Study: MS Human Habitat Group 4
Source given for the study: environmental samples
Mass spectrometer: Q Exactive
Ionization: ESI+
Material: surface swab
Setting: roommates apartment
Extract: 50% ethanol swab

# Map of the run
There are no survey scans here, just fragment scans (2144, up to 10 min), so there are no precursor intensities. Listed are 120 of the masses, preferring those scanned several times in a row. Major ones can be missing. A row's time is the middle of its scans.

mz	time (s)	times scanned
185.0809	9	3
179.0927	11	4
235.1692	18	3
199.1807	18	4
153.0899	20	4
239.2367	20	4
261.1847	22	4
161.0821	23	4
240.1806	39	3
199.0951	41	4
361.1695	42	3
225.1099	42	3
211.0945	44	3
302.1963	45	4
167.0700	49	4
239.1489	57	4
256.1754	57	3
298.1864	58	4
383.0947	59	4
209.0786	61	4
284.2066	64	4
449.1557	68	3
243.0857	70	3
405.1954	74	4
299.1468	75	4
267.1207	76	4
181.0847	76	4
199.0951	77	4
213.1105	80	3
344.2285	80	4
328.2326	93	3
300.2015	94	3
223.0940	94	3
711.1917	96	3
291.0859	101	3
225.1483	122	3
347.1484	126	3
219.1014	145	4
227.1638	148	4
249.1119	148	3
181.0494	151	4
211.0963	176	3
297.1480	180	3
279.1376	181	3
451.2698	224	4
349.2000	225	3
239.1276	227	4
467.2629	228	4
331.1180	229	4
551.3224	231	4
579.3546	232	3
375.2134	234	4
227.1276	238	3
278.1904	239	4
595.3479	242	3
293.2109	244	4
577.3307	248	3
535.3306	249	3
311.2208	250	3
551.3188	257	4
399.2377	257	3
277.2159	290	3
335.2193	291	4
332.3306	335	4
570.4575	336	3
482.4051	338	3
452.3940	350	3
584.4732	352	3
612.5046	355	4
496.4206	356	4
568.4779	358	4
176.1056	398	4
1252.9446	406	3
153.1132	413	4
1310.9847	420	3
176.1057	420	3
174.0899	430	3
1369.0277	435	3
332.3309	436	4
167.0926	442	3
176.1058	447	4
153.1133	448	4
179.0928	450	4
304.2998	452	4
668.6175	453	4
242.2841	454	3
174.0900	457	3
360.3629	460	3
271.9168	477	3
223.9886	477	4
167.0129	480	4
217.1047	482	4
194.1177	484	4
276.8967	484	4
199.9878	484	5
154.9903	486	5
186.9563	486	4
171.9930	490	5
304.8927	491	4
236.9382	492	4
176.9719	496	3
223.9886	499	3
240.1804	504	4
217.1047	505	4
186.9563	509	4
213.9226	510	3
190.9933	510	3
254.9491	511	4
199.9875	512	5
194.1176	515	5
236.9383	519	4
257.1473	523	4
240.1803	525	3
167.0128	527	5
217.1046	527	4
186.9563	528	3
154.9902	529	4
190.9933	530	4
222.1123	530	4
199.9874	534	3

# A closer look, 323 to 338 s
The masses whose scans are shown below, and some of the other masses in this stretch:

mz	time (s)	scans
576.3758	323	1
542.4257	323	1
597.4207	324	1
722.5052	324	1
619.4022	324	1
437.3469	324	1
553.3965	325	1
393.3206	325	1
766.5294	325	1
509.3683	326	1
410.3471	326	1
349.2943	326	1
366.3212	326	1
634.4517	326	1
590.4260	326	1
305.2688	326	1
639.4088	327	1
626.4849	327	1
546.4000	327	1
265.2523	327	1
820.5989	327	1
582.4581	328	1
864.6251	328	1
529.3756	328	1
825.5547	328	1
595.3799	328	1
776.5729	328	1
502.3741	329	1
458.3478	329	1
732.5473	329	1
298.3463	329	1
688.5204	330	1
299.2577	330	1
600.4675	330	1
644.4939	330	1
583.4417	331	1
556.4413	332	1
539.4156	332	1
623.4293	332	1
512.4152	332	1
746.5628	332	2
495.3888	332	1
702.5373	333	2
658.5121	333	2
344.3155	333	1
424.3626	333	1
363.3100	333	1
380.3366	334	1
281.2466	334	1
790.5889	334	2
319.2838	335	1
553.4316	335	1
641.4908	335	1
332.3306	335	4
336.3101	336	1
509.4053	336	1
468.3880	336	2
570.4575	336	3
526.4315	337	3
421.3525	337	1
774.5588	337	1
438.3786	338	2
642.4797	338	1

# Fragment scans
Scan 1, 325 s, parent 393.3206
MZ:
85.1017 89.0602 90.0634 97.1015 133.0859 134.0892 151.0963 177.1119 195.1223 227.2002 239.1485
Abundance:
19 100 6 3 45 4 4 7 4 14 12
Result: [M+H]+ of C21H44O6; a weak lead is 2-[2-[2-[2-(2-undecoxyethoxy)ethoxy]ethoxy]ethoxy]ethanol, CCCCCCCCCCCOCCOCCOCCOCCOCCO or something close to it. Class: Organooxygen compounds.
Annotated peaks: 239.1485 = C10H23O6+; 85.1017 = C6H13+

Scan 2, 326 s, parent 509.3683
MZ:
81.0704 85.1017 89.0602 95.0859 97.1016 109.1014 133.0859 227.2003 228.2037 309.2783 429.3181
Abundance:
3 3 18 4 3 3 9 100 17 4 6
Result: C26H53O9+; most likely C26H52O9 as [M+H]+. No structure assigned.
Annotated peaks: 227.2003 = C14H27O2+; 95.0859 = C7H11+; 89.0602 = C4H9O2+
Structure candidates for C26H52O9 [M+H]+, most likely first: CCCCCCCCCCCC(=O)OCCOCCOCCOCCOCCOCCOCCO 0.45; not listed 0.55

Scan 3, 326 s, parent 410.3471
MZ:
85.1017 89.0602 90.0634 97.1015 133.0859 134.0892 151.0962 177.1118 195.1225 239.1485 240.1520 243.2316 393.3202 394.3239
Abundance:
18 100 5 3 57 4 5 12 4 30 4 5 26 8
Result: Comes out with scan 1, and the two masses fit one molecule, C21H44O6, as [M+H]+ there and [M+NH4]+ here. [M+NH4]+ of C21H44O6; a weak lead is 2-[2-[2-[2-(2-undecoxyethoxy)ethoxy]ethoxy]ethoxy]ethanol, CCCCCCCCCCCOCCOCCOCCOCCOCCO or something close to it. Class: Organooxygen compounds.
Annotated peaks: 393.3202 = C21H45O6+ (loss of NH3); 239.1485 = C10H23O6+; 151.0962 = C6H15O4+; 85.1017 = C6H13+

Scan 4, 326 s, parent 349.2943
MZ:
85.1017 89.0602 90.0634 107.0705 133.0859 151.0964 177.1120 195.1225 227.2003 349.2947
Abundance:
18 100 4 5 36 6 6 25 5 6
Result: Ion formula C19H41O5+; adduct and structure open. Class: Organooxygen compounds.
Annotated peaks: 349.2947 = C19H41O5+ precursor; 195.1225 = C8H19O5+; 151.0964 = C6H15O4+; 107.0705 = C4H11O3+; 85.1017 = C6H13+

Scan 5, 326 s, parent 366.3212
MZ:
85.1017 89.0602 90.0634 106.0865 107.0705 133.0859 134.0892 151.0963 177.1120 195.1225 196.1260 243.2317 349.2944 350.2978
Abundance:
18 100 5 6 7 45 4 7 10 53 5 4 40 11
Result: C19H44NO5+; most likely C19H40O5 as [M+NH4]+. No structure assigned. Class: Organooxygen compounds.
Annotated peaks: 349.2944 = C19H41O5+ (loss of NH3); 195.1225 = C8H19O5+; 151.0963 = C6H15O4+; 107.0705 = C4H11O3+; 85.1017 = C6H13+
Structure candidates for C19H40O5 [M+NH4]+, most likely first: 2-[2-[2-(2-undecoxyethoxy)ethoxy]ethoxy]ethanol, CCCCCCCCCCCOCCOCCOCCOCCO 0.49; not listed 0.51

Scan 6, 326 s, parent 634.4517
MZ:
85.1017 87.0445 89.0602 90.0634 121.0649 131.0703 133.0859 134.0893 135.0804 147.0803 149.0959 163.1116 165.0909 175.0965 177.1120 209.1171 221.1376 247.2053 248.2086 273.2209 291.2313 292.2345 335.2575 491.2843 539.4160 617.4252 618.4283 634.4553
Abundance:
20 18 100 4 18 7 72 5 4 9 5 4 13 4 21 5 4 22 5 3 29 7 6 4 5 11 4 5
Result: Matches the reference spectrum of Nonoxynol-9. Formula C33H60O10, ion [M+NH4]+, structure O(CCOCCOCCOCCO)CCOCCOCCOCCOCCOc1ccc(CCCCCCCCC)cc1. Class: Phenol ethers.
Annotated peaks: 634.4553 = C33H64NO10+ precursor; 617.4252 = C33H61O10+ (loss of NH3); 491.2843 = C24H43O10+ (*c1ccc(OCCOCCOCCOCCOCCOCCOCCOCCOCCO)cc1); 335.2575 = C21H35O3+ (*CCOCCOCCOc1ccc(CCCCCCCCC)cc1); 291.2313 = C19H31O2+ (*CCOCCOc1ccc(CCCCCCCCC)cc1); 273.2209 = C19H29O+; 247.2053 = C17H27O+ (*CCOc1ccc(CCCCCCCCC)cc1); 221.1376 = C10H21O5+ (*CCOCCOCCOCCOCCO); 209.1171 = C12H17O3+; 177.1120 = C8H17O4+ (*CCOCCOCCOCCO); 175.0965 = C8H15O4+; 165.0909 = C10H13O2+; 163.1116 = C11H15O+; 149.0959 = C10H13O+; 147.0803 = C10H11O+; 135.0804 = C9H11O+; 131.0703 = C6H11O3+; 121.0649 = C8H9O+; 89.0602 = C4H9O2+ (*CCOCCO); 87.0445 = C4H7O2+; 85.1017 = C6H13+ (*CCCCCC)

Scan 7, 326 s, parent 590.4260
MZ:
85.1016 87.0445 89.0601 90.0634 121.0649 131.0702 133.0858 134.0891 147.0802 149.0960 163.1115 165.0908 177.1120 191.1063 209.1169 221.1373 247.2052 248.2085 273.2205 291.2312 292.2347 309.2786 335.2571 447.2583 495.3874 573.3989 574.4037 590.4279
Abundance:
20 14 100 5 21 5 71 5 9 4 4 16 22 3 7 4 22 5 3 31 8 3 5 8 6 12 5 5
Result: [M+NH4]+ of C31H56O9; a weak lead is CCCCCCCCCc1ccc(OCCOCCOCCOCCOCCOCCOCCOCCO)cc1 or something close to it. Class: Phenol ethers.
Annotated peaks: 590.4279 = C31H60NO9+ precursor; 573.3989 = C31H57O9+ (loss of NH3); 495.3874 = C26H55O8+ (loss of C5H5NO); 447.2583 = C22H39O9+; 291.2312 = C19H31O2+; 247.2052 = C17H27O+; 209.1169 = C12H17O3+; 165.0908 = C10H13O2+; 149.0960 = C10H13O+; 147.0802 = C10H11O+; 131.0702 = C6H11O3+; 121.0649 = C8H9O+; 87.0445 = C4H7O2+; 85.1016 = C6H13+
Structure candidates for C31H56O9 [M+NH4]+, most likely first: CCCCCCCCCc1ccc(OCCOCCOCCOCCOCCOCCOCCOCCO)cc1 0.30; CCCCCCC(C)(C)c1ccc(OCCOCCOCCOCCOCCOCCOCCOCCO)cc1 0.20; not listed 0.50

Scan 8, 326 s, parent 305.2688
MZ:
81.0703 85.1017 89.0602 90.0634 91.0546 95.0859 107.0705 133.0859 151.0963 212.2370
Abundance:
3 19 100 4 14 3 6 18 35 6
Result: [M+H]+ of C17H36O4; a weak lead is 2-[2-(2-undecoxyethoxy)ethoxy]ethanol, CCCCCCCCCCCOCCOCCOCCO or something close to it. Class: Organooxygen compounds.
Annotated peaks: 151.0963 = C6H15O4+; 107.0705 = C4H11O3+; 91.0546 = C7H7+; 85.1017 = C6H13+

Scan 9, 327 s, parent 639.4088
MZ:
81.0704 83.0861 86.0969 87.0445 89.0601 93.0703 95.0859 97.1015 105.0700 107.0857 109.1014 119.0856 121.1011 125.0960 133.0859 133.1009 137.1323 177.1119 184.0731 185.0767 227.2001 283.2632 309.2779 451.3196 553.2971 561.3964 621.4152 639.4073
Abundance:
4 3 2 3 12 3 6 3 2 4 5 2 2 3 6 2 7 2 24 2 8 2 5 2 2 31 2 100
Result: Comes out with scan 6, and together they fit one molecule, C33H60O10, as [M+NH4]+ there and [M+Na]+ here. Going by this scan only: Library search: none. Formula: undetermined. By mass alone: 137.1323 C10H17+, 125.0960 C8H13O+, 121.1011 C9H13+, 119.0856 C9H11+, 109.1014 C8H13+, 107.0857 C8H11+, 105.0700 C8H9+, 97.1015 C7H13+, 95.0859 C7H11+, 93.0703 C7H9+, 89.0601 C4H9O2+, 87.0445 C4H7O2+, 86.0969 C5H12N+, 83.0861 C6H11+, 81.0704 C6H9+.

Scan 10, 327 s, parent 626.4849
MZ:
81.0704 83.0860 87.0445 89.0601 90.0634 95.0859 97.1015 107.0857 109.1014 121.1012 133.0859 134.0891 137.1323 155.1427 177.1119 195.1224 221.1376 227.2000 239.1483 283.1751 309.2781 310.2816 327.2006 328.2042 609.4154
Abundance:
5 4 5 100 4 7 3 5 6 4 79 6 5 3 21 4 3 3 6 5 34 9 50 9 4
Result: Ion formula probably C32H68NO10+.
Annotated peaks: 327.2006 = C14H31O8+; 309.2781 = C20H37O2+; 283.1751 = C12H27O7+; 239.1483 = C10H23O6+; 177.1119 = C8H17O4+; 137.1323 = C10H17+; 109.1014 = C8H13+; 107.0857 = C8H11+; 95.0859 = C7H11+; 89.0601 = C4H9O2+; 87.0445 = C4H7O2+; 81.0704 = C6H9+

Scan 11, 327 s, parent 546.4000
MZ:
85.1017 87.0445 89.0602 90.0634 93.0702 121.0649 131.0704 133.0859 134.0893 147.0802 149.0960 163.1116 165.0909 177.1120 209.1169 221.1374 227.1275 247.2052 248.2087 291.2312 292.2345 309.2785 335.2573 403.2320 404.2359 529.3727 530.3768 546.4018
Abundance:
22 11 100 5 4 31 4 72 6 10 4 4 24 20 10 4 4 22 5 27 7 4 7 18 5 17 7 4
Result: [M+NH4]+ of C29H52O8; a weak lead is CCCCCCCCCc1ccc(OCCOCCOCCOCCOCCOCCOCCO)cc1 or something close to it. Class: Benzene and substituted derivatives.
Annotated peaks: 546.4018 = C29H56NO8+ precursor; 529.3727 = C29H53O8+ (loss of NH3); 403.2320 = C20H35O8+; 291.2312 = C19H31O2+; 247.2052 = C17H27O+; 209.1169 = C12H17O3+; 165.0909 = C10H13O2+; 149.0960 = C10H13O+; 147.0802 = C10H11O+; 121.0649 = C8H9O+; 93.0702 = C7H9+; 87.0445 = C4H7O2+; 85.1017 = C6H13+
Structure candidates for C29H52O8 [M+NH4]+, most likely first: CCCCCCCCCc1ccc(OCCOCCOCCOCCOCCOCCOCCO)cc1 0.22; CCCCCCC(C)(C)c1ccc(OCCOCCOCCOCCOCCOCCOCCO)cc1 0.18; not listed 0.60

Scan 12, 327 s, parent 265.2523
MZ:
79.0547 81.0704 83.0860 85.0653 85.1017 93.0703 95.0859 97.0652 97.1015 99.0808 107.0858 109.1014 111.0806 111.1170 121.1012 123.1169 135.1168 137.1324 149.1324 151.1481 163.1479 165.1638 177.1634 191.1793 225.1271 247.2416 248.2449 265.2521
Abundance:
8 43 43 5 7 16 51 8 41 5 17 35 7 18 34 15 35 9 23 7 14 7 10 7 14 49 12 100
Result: Ion formula C18H33O+; adduct and structure open.
Annotated peaks: 265.2521 = C18H33O+ precursor; 247.2416 = C18H31+ (loss of H2O); 191.1793 = C14H23+ (loss of C4H10O); 177.1634 = C13H21+ (loss of C5H12O); 165.1638 = C12H21+; 163.1479 = C12H19+; 151.1481 = C11H19+; 149.1324 = C11H17+; 137.1324 = C10H17+; 135.1168 = C10H15+; 123.1169 = C9H15+; 121.1012 = C9H13+; 111.1170 = C8H15+; 111.0806 = C7H11O+; 109.1014 = C8H13+; 107.0858 = C8H11+; 99.0808 = C6H11O+; 97.1015 = C7H13+; 97.0652 = C6H9O+; 95.0859 = C7H11+; 93.0703 = C7H9+; 85.1017 = C6H13+; 85.0653 = C5H9O+; 83.0860 = C6H11+; 81.0704 = C6H9+; 79.0547 = C6H7+

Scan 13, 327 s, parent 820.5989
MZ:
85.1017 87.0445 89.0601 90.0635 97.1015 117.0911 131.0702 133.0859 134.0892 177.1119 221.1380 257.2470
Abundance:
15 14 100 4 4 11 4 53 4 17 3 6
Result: [M+NH4]+ of C40H82O15; a weak lead is CCCCCCCCCCCCOCCOCCOCCOCCOCCOCCOCCOCCOCCOCCOCCOCCOCCOCCO or something close to it. Class: Organooxygen compounds.
Annotated peaks: 257.2470 = C16H33O2+; 177.1119 = C8H17O4+; 131.0702 = C6H11O3+; 117.0911 = C6H13O2+; 97.1015 = C7H13+; 89.0601 = C4H9O2+; 87.0445 = C4H7O2+; 85.1017 = C6H13+

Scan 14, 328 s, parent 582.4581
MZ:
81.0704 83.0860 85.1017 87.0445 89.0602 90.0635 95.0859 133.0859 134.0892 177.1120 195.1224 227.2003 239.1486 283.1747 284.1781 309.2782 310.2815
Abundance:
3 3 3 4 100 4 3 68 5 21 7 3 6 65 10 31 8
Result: C30H64NO9+; most likely C30H60O9 as [M+NH4]+. No structure assigned.
Annotated peaks: 309.2782 = C20H37O2+; 283.1747 = C12H27O7+; 239.1486 = C10H23O6+; 195.1224 = C8H19O5+; 177.1120 = C8H17O4+; 89.0602 = C4H9O2+; 87.0445 = C4H7O2+

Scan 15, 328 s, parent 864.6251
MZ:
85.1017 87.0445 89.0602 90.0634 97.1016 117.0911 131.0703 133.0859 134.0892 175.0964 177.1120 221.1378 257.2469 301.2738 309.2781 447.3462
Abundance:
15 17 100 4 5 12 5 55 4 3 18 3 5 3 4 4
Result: C42H90NO16+; most likely C42H86O16 as [M+NH4]+. No structure assigned. Class: Organooxygen compounds.
Annotated peaks: 309.2781 = C20H37O2+; 257.2469 = C16H33O2+; 177.1120 = C8H17O4+; 131.0703 = C6H11O3+; 117.0911 = C6H13O2+; 97.1016 = C7H13+; 89.0602 = C4H9O2+; 87.0445 = C4H7O2+; 85.1017 = C6H13+

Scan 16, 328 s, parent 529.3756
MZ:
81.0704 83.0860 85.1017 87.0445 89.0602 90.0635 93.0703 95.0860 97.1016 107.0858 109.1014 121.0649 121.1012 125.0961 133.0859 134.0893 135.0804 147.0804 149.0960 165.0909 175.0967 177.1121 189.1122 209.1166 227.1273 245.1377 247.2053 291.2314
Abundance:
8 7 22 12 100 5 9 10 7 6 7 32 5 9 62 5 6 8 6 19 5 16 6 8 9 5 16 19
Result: Ion formula probably C29H53O8+.
Annotated peaks: 291.2314 = C19H31O2+; 247.2053 = C17H27O+; 245.1377 = C12H21O5+; 227.1273 = C12H19O4+; 209.1166 = C12H17O3+; 189.1122 = C9H17O4+; 175.0967 = C8H15O4+; 165.0909 = C10H13O2+; 149.0960 = C10H13O+; 147.0804 = C10H11O+; 135.0804 = C9H11O+; 125.0961 = C8H13O+; 121.1012 = C9H13+; 121.0649 = C8H9O+; 109.1014 = C8H13+; 107.0858 = C8H11+; 97.1016 = C7H13+; 95.0860 = C7H11+; 93.0703 = C7H9+; 87.0445 = C4H7O2+; 85.1017 = C6H13+; 83.0860 = C6H11+; 81.0704 = C6H9+
Structure candidates for C29H52O8 [M+H]+, most likely first: CCCCCCCCCc1ccc(OCCOCCOCCOCCOCCOCCOCCO)cc1 0.43; not listed 0.57

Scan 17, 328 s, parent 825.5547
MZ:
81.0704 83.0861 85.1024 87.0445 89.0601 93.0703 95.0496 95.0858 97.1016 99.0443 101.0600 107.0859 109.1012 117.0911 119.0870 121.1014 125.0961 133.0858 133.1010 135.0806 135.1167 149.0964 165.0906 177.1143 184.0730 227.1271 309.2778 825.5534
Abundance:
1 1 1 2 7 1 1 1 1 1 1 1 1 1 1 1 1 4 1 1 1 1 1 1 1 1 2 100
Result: Comes out with scan 13, and together they fit one molecule, C40H82O15, as [M+NH4]+ there and [M+Na]+ here. [M+Na]+ of C40H82O15; a weak lead is CCCCCCCCCCCCOCCOCCOCCOCCOCCOCCOCCOCCOCCOCCOCCOCCOCCOCCO or something close to it. Class: Organooxygen compounds. Another ion of the same compound would help confirm this.
Annotated peaks: 825.5534 = C40H82NaO15+ precursor; 227.1271 = C12H19O4+; 165.0906 = C10H13O2+; 149.0964 = C10H13O+; 135.1167 = C10H15+; 135.0806 = C9H11O+; 125.0961 = C8H13O+; 121.1014 = C9H13+; 117.0911 = C6H13O2+; 109.1012 = C8H13+; 107.0859 = C8H11+; 101.0600 = C5H9O2+; 99.0443 = C5H7O2+; 97.1016 = C7H13+; 95.0858 = C7H11+; 95.0496 = C6H7O+; 93.0703 = C7H9+; 89.0601 = C4H9O2+; 87.0445 = C4H7O2+; 83.0861 = C6H11+; 81.0704 = C6H9+

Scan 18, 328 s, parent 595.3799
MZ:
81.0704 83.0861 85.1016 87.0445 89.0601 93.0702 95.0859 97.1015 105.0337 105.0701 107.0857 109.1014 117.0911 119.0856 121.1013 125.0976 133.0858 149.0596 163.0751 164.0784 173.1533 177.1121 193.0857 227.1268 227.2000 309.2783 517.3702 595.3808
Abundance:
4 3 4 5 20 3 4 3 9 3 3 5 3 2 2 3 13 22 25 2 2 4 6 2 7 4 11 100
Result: Comes out with scan 7, and together they fit one molecule, C31H56O9, as [M+NH4]+ there and [M+Na]+ here. The ion is then C31H56NaO9+.
Annotated peaks: 595.3808 = C31H56NaO9+ precursor; 309.2783 = C20H37O2+; 227.2000 = C14H27O2+; 227.1268 = C12H19O4+; 193.0857 = C11H13O3+; 173.1533 = C10H21O2+; 163.0751 = C10H11O2+; 149.0596 = C9H9O2+; 121.1013 = C9H13+; 119.0856 = C9H11+; 117.0911 = C6H13O2+; 109.1014 = C8H13+; 107.0857 = C8H11+; 105.0701 = C8H9+; 105.0337 = C7H5O+; 97.1015 = C7H13+; 95.0859 = C7H11+; 93.0702 = C7H9+; 87.0445 = C4H7O2+; 85.1016 = C6H13+; 83.0861 = C6H11+; 81.0704 = C6H9+

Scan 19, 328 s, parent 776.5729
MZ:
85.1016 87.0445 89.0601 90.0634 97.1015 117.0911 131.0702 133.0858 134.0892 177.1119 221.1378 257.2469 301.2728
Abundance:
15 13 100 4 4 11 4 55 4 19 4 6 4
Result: C38H82NO14+; most likely C38H78O14 as [M+NH4]+. No structure assigned. Class: Organooxygen compounds.
Annotated peaks: 257.2469 = C16H33O2+; 177.1119 = C8H17O4+; 117.0911 = C6H13O2+; 97.1015 = C7H13+; 89.0601 = C4H9O2+; 87.0445 = C4H7O2+; 85.1016 = C6H13+

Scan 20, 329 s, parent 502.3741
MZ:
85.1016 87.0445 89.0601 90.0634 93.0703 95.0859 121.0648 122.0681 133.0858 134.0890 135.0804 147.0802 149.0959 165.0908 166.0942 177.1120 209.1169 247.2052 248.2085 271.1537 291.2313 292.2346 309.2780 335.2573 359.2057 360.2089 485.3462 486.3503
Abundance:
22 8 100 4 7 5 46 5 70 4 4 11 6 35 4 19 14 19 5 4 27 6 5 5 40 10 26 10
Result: C27H52NO7+; most likely C27H48O7 as [M+NH4]+. No structure assigned. Class: Benzene and substituted derivatives.
Annotated peaks: 485.3462 = C27H49O7+ (loss of NH3); 359.2057 = C18H31O7+; 309.2780 = C20H37O2+; 271.1537 = C14H23O5+; 247.2052 = C17H27O+; 209.1169 = C12H17O3+; 165.0908 = C10H13O2+; 149.0959 = C10H13O+; 147.0802 = C10H11O+; 135.0804 = C9H11O+; 121.0648 = C8H9O+; 95.0859 = C7H11+; 93.0703 = C7H9+; 87.0445 = C4H7O2+; 85.1016 = C6H13+
Structure candidates for C27H48O7 [M+NH4]+, most likely first: CCCCCCC(C)(C)c1ccc(OCCOCCOCCOCCOCCOCCO)cc1 0.21; CCCCCCCCCc1ccc(OCCOCCOCCOCCOCCOCCO)cc1 0.14; not listed 0.65

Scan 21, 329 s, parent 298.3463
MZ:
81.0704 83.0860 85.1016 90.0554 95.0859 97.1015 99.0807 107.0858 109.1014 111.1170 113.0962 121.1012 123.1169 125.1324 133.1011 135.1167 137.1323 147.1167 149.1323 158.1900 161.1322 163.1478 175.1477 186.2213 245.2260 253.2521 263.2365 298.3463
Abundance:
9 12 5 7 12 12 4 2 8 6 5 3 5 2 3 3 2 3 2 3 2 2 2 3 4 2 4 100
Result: Ion formula probably C20H44N+.

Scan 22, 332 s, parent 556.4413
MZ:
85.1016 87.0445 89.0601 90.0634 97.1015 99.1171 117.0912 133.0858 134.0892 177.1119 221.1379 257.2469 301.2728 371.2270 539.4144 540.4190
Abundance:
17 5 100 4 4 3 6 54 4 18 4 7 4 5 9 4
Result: [M+NH4]+ of C28H58O9; a weak lead is Octaethylene glycol monododecyl ether, CCCCCCCCCCCCOCCOCCOCCOCCOCCOCCOCCOCCO or something close to it. Class: Organooxygen compounds.
Annotated peaks: 539.4144 = C28H59O9+ (loss of NH3); 371.2270 = C16H35O9+; 301.2728 = C18H37O3+; 257.2469 = C16H33O2+; 177.1119 = C8H17O4+; 117.0912 = C6H13O2+; 89.0601 = C4H9O2+; 87.0445 = C4H7O2+; 85.1016 = C6H13+

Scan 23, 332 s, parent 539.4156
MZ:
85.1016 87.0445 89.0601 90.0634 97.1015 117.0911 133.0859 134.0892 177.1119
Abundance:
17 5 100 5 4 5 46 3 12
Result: Appears at about the same time as scan 22, and the two masses fit one molecule, C28H58O9, as [M+NH4]+ there and [M+H]+ here. So this ion is probably C28H59O9+.
Annotated peaks: 177.1119 = C8H17O4+; 117.0911 = C6H13O2+; 97.1015 = C7H13+; 89.0601 = C4H9O2+; 87.0445 = C4H7O2+; 85.1016 = C6H13+

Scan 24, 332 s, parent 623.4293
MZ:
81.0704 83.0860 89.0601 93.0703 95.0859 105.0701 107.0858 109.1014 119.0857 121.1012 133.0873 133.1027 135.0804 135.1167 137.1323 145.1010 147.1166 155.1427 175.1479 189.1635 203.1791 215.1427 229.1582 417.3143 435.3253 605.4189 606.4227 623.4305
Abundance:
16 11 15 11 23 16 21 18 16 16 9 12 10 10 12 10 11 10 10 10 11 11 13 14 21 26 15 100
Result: Ion formula C39H59O6+; adduct and structure open.
Annotated peaks: 623.4305 = C39H59O6+ precursor; 605.4189 = C39H57O5+ (loss of H2O); 435.3253 = C30H43O2+; 417.3143 = C30H41O+; 229.1582 = C16H21O+; 215.1427 = C15H19O+; 203.1791 = C15H23+; 189.1635 = C14H21+; 175.1479 = C13H19+; 155.1427 = C10H19O+; 147.1166 = C11H15+; 145.1010 = C11H13+; 137.1323 = C10H17+; 135.1167 = C10H15+; 135.0804 = C9H11O+; 121.1012 = C9H13+; 119.0857 = C9H11+; 109.1014 = C8H13+; 107.0858 = C8H11+; 105.0701 = C8H9+; 95.0859 = C7H11+; 93.0703 = C7H9+; 83.0860 = C6H11+; 81.0704 = C6H9+

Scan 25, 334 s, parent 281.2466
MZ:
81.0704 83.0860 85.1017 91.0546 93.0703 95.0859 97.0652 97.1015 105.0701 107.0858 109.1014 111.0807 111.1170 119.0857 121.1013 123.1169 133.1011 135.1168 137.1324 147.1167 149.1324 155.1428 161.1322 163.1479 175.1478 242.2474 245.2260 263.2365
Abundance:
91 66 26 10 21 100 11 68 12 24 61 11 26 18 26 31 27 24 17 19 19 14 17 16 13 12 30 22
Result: Ion formula C18H33O2+; adduct and structure open. Class: Fatty Acyls.
Annotated peaks: 263.2365 = C18H31O+ (loss of H2O); 245.2260 = C18H29+ (loss of 2 H2O); 163.1479 = C12H19+; 155.1428 = C10H19O+; 149.1324 = C11H17+; 147.1167 = C11H15+; 137.1324 = C10H17+; 135.1168 = C10H15+; 123.1169 = C9H15+; 121.1013 = C9H13+; 119.0857 = C9H11+; 111.1170 = C8H15+; 111.0807 = C7H11O+; 109.1014 = C8H13+; 107.0858 = C8H11+; 105.0701 = C8H9+; 97.1015 = C7H13+; 97.0652 = C6H9O+; 95.0859 = C7H11+; 93.0703 = C7H9+; 91.0546 = C7H7+; 85.1017 = C6H13+; 83.0860 = C6H11+; 81.0704 = C6H9+

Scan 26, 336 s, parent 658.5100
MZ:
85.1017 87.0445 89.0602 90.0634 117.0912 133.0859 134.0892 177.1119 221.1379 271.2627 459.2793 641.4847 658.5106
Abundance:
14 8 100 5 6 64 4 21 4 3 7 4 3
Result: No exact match. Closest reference: Polidocanol, CCCCCCCCCCCCOCCOCCOCCOCCOCCOCCOCCOCCOCCO ([M+NH4]+ 600.4681), shifted by +58.0419 (+C3H6O). So [M+NH4]+ of C33H68O11. The link is tentative.
Annotated peaks: 658.5106 = C33H72NO11+ precursor; 641.4847 = C33H69O11+ (loss of NH3); 271.2627 = C17H35O2+; 221.1379 = C10H21O5+; 177.1119 = C8H17O4+; 117.0912 = C6H13O2+; 89.0602 = C4H9O2+; 87.0445 = C4H7O2+; 85.1017 = C6H13+

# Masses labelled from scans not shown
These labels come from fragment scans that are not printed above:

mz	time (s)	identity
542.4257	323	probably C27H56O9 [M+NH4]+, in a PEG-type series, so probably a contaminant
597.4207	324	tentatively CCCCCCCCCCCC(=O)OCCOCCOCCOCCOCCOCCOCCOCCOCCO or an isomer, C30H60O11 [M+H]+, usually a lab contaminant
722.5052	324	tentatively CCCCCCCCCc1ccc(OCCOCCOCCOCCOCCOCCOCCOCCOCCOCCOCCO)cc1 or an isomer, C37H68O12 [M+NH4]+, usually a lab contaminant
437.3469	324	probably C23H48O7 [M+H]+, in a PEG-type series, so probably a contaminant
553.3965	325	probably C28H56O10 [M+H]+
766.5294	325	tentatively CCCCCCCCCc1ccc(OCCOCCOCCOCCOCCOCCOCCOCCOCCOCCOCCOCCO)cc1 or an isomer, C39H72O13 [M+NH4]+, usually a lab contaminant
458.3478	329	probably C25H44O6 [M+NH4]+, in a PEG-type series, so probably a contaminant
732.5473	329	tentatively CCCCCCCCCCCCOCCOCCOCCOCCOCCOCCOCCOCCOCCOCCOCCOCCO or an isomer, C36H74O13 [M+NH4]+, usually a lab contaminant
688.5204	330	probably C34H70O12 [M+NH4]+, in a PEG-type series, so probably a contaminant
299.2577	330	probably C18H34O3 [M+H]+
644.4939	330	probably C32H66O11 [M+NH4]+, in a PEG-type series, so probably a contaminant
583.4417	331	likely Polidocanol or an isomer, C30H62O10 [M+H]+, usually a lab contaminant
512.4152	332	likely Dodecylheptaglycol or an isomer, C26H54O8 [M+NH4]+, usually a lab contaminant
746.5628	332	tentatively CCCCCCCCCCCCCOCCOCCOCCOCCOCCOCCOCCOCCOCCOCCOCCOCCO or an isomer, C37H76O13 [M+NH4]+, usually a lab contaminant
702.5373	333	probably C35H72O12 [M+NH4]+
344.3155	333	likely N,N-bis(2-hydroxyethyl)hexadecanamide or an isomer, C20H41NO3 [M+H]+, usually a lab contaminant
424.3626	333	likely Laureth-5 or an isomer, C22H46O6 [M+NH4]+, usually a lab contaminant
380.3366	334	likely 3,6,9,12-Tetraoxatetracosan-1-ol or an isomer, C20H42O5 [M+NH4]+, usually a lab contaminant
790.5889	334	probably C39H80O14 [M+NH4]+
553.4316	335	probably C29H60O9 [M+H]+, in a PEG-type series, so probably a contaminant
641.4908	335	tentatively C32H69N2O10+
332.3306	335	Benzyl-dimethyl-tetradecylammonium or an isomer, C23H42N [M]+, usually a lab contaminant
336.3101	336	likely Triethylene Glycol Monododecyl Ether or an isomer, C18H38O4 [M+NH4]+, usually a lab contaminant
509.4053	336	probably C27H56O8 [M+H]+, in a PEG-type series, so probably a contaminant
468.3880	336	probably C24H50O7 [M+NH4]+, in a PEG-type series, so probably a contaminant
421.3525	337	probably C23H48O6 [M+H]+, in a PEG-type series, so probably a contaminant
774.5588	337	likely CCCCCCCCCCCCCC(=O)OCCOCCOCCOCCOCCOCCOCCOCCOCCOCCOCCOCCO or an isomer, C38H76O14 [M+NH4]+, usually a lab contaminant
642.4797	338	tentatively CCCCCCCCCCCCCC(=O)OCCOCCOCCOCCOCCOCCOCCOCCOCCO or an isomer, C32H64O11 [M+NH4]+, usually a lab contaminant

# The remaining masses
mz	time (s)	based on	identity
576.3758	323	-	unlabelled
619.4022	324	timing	probably [M+Na]+ of the molecule that gives 597.4207 (tentatively CCCCCCCCCCCC(=O)OCCOCCOCCOCCOCCOCCOCCOCCOCCO or an isomer), usually a lab contaminant
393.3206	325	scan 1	tentatively 2-[2-[2-[2-(2-undecoxyethoxy)ethoxy]ethoxy]ethoxy]ethanol or an isomer, C21H44O6 [M+H]+, usually a lab contaminant
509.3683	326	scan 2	probably C26H52O9 [M+H]+
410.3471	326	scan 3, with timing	probably [M+NH4]+ of the molecule that gives 393.3206 (C21H44O6), usually a lab contaminant
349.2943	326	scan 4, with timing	probably [M+H]+ of the molecule that gives 366.3212 (C19H40O5), in a PEG-type series, so probably a contaminant
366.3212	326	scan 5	probably C19H40O5 [M+NH4]+, in a PEG-type series, so probably a contaminant
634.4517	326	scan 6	putatively Nonoxynol-9, C33H60O10 [M+NH4]+, usually a lab contaminant
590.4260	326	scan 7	tentatively CCCCCCCCCc1ccc(OCCOCCOCCOCCOCCOCCOCCOCCO)cc1 or an isomer, C31H56O9 [M+NH4]+, usually a lab contaminant
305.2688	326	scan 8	tentatively 2-[2-(2-undecoxyethoxy)ethoxy]ethanol or an isomer, C17H36O4 [M+H]+, usually a lab contaminant
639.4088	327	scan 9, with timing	probably [M+Na]+ of the molecule that gives 634.4517 (putatively Nonoxynol-9), usually a lab contaminant
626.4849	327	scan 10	tentatively C32H68NO10+
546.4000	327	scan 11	tentatively CCCCCCCCCc1ccc(OCCOCCOCCOCCOCCOCCOCCO)cc1 or an isomer, C29H52O8 [M+NH4]+, usually a lab contaminant
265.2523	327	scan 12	C18H33O+
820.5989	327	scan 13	tentatively CCCCCCCCCCCCOCCOCCOCCOCCOCCOCCOCCOCCOCCOCCOCCOCCOCCOCCO or an isomer, C40H82O15 [M+NH4]+, usually a lab contaminant
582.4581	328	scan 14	probably C30H60O9 [M+NH4]+
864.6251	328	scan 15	probably C42H86O16 [M+NH4]+, in a PEG-type series, so probably a contaminant
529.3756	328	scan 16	tentatively C29H53O8+
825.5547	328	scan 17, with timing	probably [M+Na]+ of the molecule that gives 820.5989 (C40H82O15), usually a lab contaminant
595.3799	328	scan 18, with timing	probably [M+Na]+ of the molecule that gives 590.4260 (tentatively CCCCCCCCCc1ccc(OCCOCCOCCOCCOCCOCCOCCOCCO)cc1 or an isomer), usually a lab contaminant
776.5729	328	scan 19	probably C38H78O14 [M+NH4]+, in a PEG-type series, so probably a contaminant
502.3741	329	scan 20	probably C27H48O7 [M+NH4]+, in a PEG-type series, so probably a contaminant
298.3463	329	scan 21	tentatively C20H44N+
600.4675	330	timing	probably [M+NH4]+ of the molecule that gives 583.4417 (likely Polidocanol or an isomer), usually a lab contaminant
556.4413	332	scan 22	tentatively Octaethylene glycol monododecyl ether or an isomer, C28H58O9 [M+NH4]+, usually a lab contaminant
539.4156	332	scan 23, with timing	probably [M+H]+ of the molecule that gives 556.4413 (tentatively Octaethylene glycol monododecyl ether or an isomer), usually a lab contaminant
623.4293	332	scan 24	C39H59O6+
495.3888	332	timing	probably [M+H]+ of the molecule that gives 512.4152 (likely Dodecylheptaglycol or an isomer), usually a lab contaminant
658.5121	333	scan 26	probably C33H68O11 [M+NH4]+
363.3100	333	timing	probably [M+H]+ of the molecule that gives 380.3366 (likely 3,6,9,12-Tetraoxatetracosan-1-ol or an isomer), usually a lab contaminant
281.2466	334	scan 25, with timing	probably [M+H-H2O]+ of the molecule that gives 299.2577 (C18H34O3)
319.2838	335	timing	probably [M+H]+ of the molecule that gives 336.3101 (likely Triethylene Glycol Monododecyl Ether or an isomer), usually a lab contaminant
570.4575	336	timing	probably [M+NH4]+ of the molecule that gives 553.4316 (C29H60O9), in a PEG-type series, so probably a contaminant
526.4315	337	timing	probably [M+NH4]+ of the molecule that gives 509.4053 (C27H56O8), in a PEG-type series, so probably a contaminant
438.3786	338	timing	probably [M+NH4]+ of the molecule that gives 421.3525 (C23H48O6), in a PEG-type series, so probably a contaminant

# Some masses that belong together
- At 324 s, 2 masses probably come from one molecule, tentatively CCCCCCCCCCCC(=O)OCCOCCOCCOCCOCCOCCOCCOCCOCCO or an isomer (C30H60O11), usually a lab contaminant: 597.4207 [M+H]+ and 619.4022 [M+Na]+.
- At 325 s, 2 masses probably come from one molecule, tentatively 2-[2-[2-[2-(2-undecoxyethoxy)ethoxy]ethoxy]ethoxy]ethanol or an isomer (C21H44O6), usually a lab contaminant: 393.3206 [M+H]+ and 410.3471 [M+NH4]+.
- At 326 s, 2 masses probably come from one molecule, C19H40O5, in a PEG-type series, so probably a contaminant: 366.3212 [M+NH4]+ and 349.2943 [M+H]+.
- At 326 s, 2 masses probably come from one molecule, putatively Nonoxynol-9 (C33H60O10), usually a lab contaminant: 634.4517 [M+NH4]+ and 639.4088 [M+Na]+.
- At 326 s, 2 masses probably come from one molecule, tentatively CCCCCCCCCc1ccc(OCCOCCOCCOCCOCCOCCOCCOCCO)cc1 or an isomer (C31H56O9), usually a lab contaminant: 590.4260 [M+NH4]+ and 595.3799 [M+Na]+.
- At 327 s, 2 masses probably come from one molecule, tentatively CCCCCCCCCCCCOCCOCCOCCOCCOCCOCCOCCOCCOCCOCCOCCOCCOCCOCCO or an isomer (C40H82O15), usually a lab contaminant: 820.5989 [M+NH4]+ and 825.5547 [M+Na]+.
- At 330 s, 2 masses probably come from one molecule, C18H34O3: 299.2577 [M+H]+ and 281.2466 [M+H-H2O]+.
- At 331 s, 2 masses probably come from one molecule, likely Polidocanol or an isomer (C30H62O10), usually a lab contaminant: 583.4417 [M+H]+ and 600.4675 [M+NH4]+.
- At 332 s, 2 masses probably come from one molecule, tentatively Octaethylene glycol monododecyl ether or an isomer (C28H58O9), usually a lab contaminant: 556.4413 [M+NH4]+ and 539.4156 [M+H]+.
- At 332 s, 2 masses probably come from one molecule, likely Dodecylheptaglycol or an isomer (C26H54O8), usually a lab contaminant: 512.4152 [M+NH4]+ and 495.3888 [M+H]+.
- At 334 s, 2 masses probably come from one molecule, likely 3,6,9,12-Tetraoxatetracosan-1-ol or an isomer (C20H42O5), usually a lab contaminant: 380.3366 [M+NH4]+ and 363.3100 [M+H]+.
- At 335 s, 2 masses probably come from one molecule, C29H60O9, in a PEG-type series, so probably a contaminant: 553.4316 [M+H]+ and 570.4575 [M+NH4]+.
- At 336 s, 2 masses probably come from one molecule, likely Triethylene Glycol Monododecyl Ether or an isomer (C18H38O4), usually a lab contaminant: 336.3101 [M+NH4]+ and 319.2838 [M+H]+.
- At 336 s, 2 masses probably come from one molecule, C27H56O8, in a PEG-type series, so probably a contaminant: 509.4053 [M+H]+ and 526.4315 [M+NH4]+.
- At 337 s, 2 masses probably come from one molecule, C23H48O6, in a PEG-type series, so probably a contaminant: 421.3525 [M+H]+ and 438.3786 [M+NH4]+.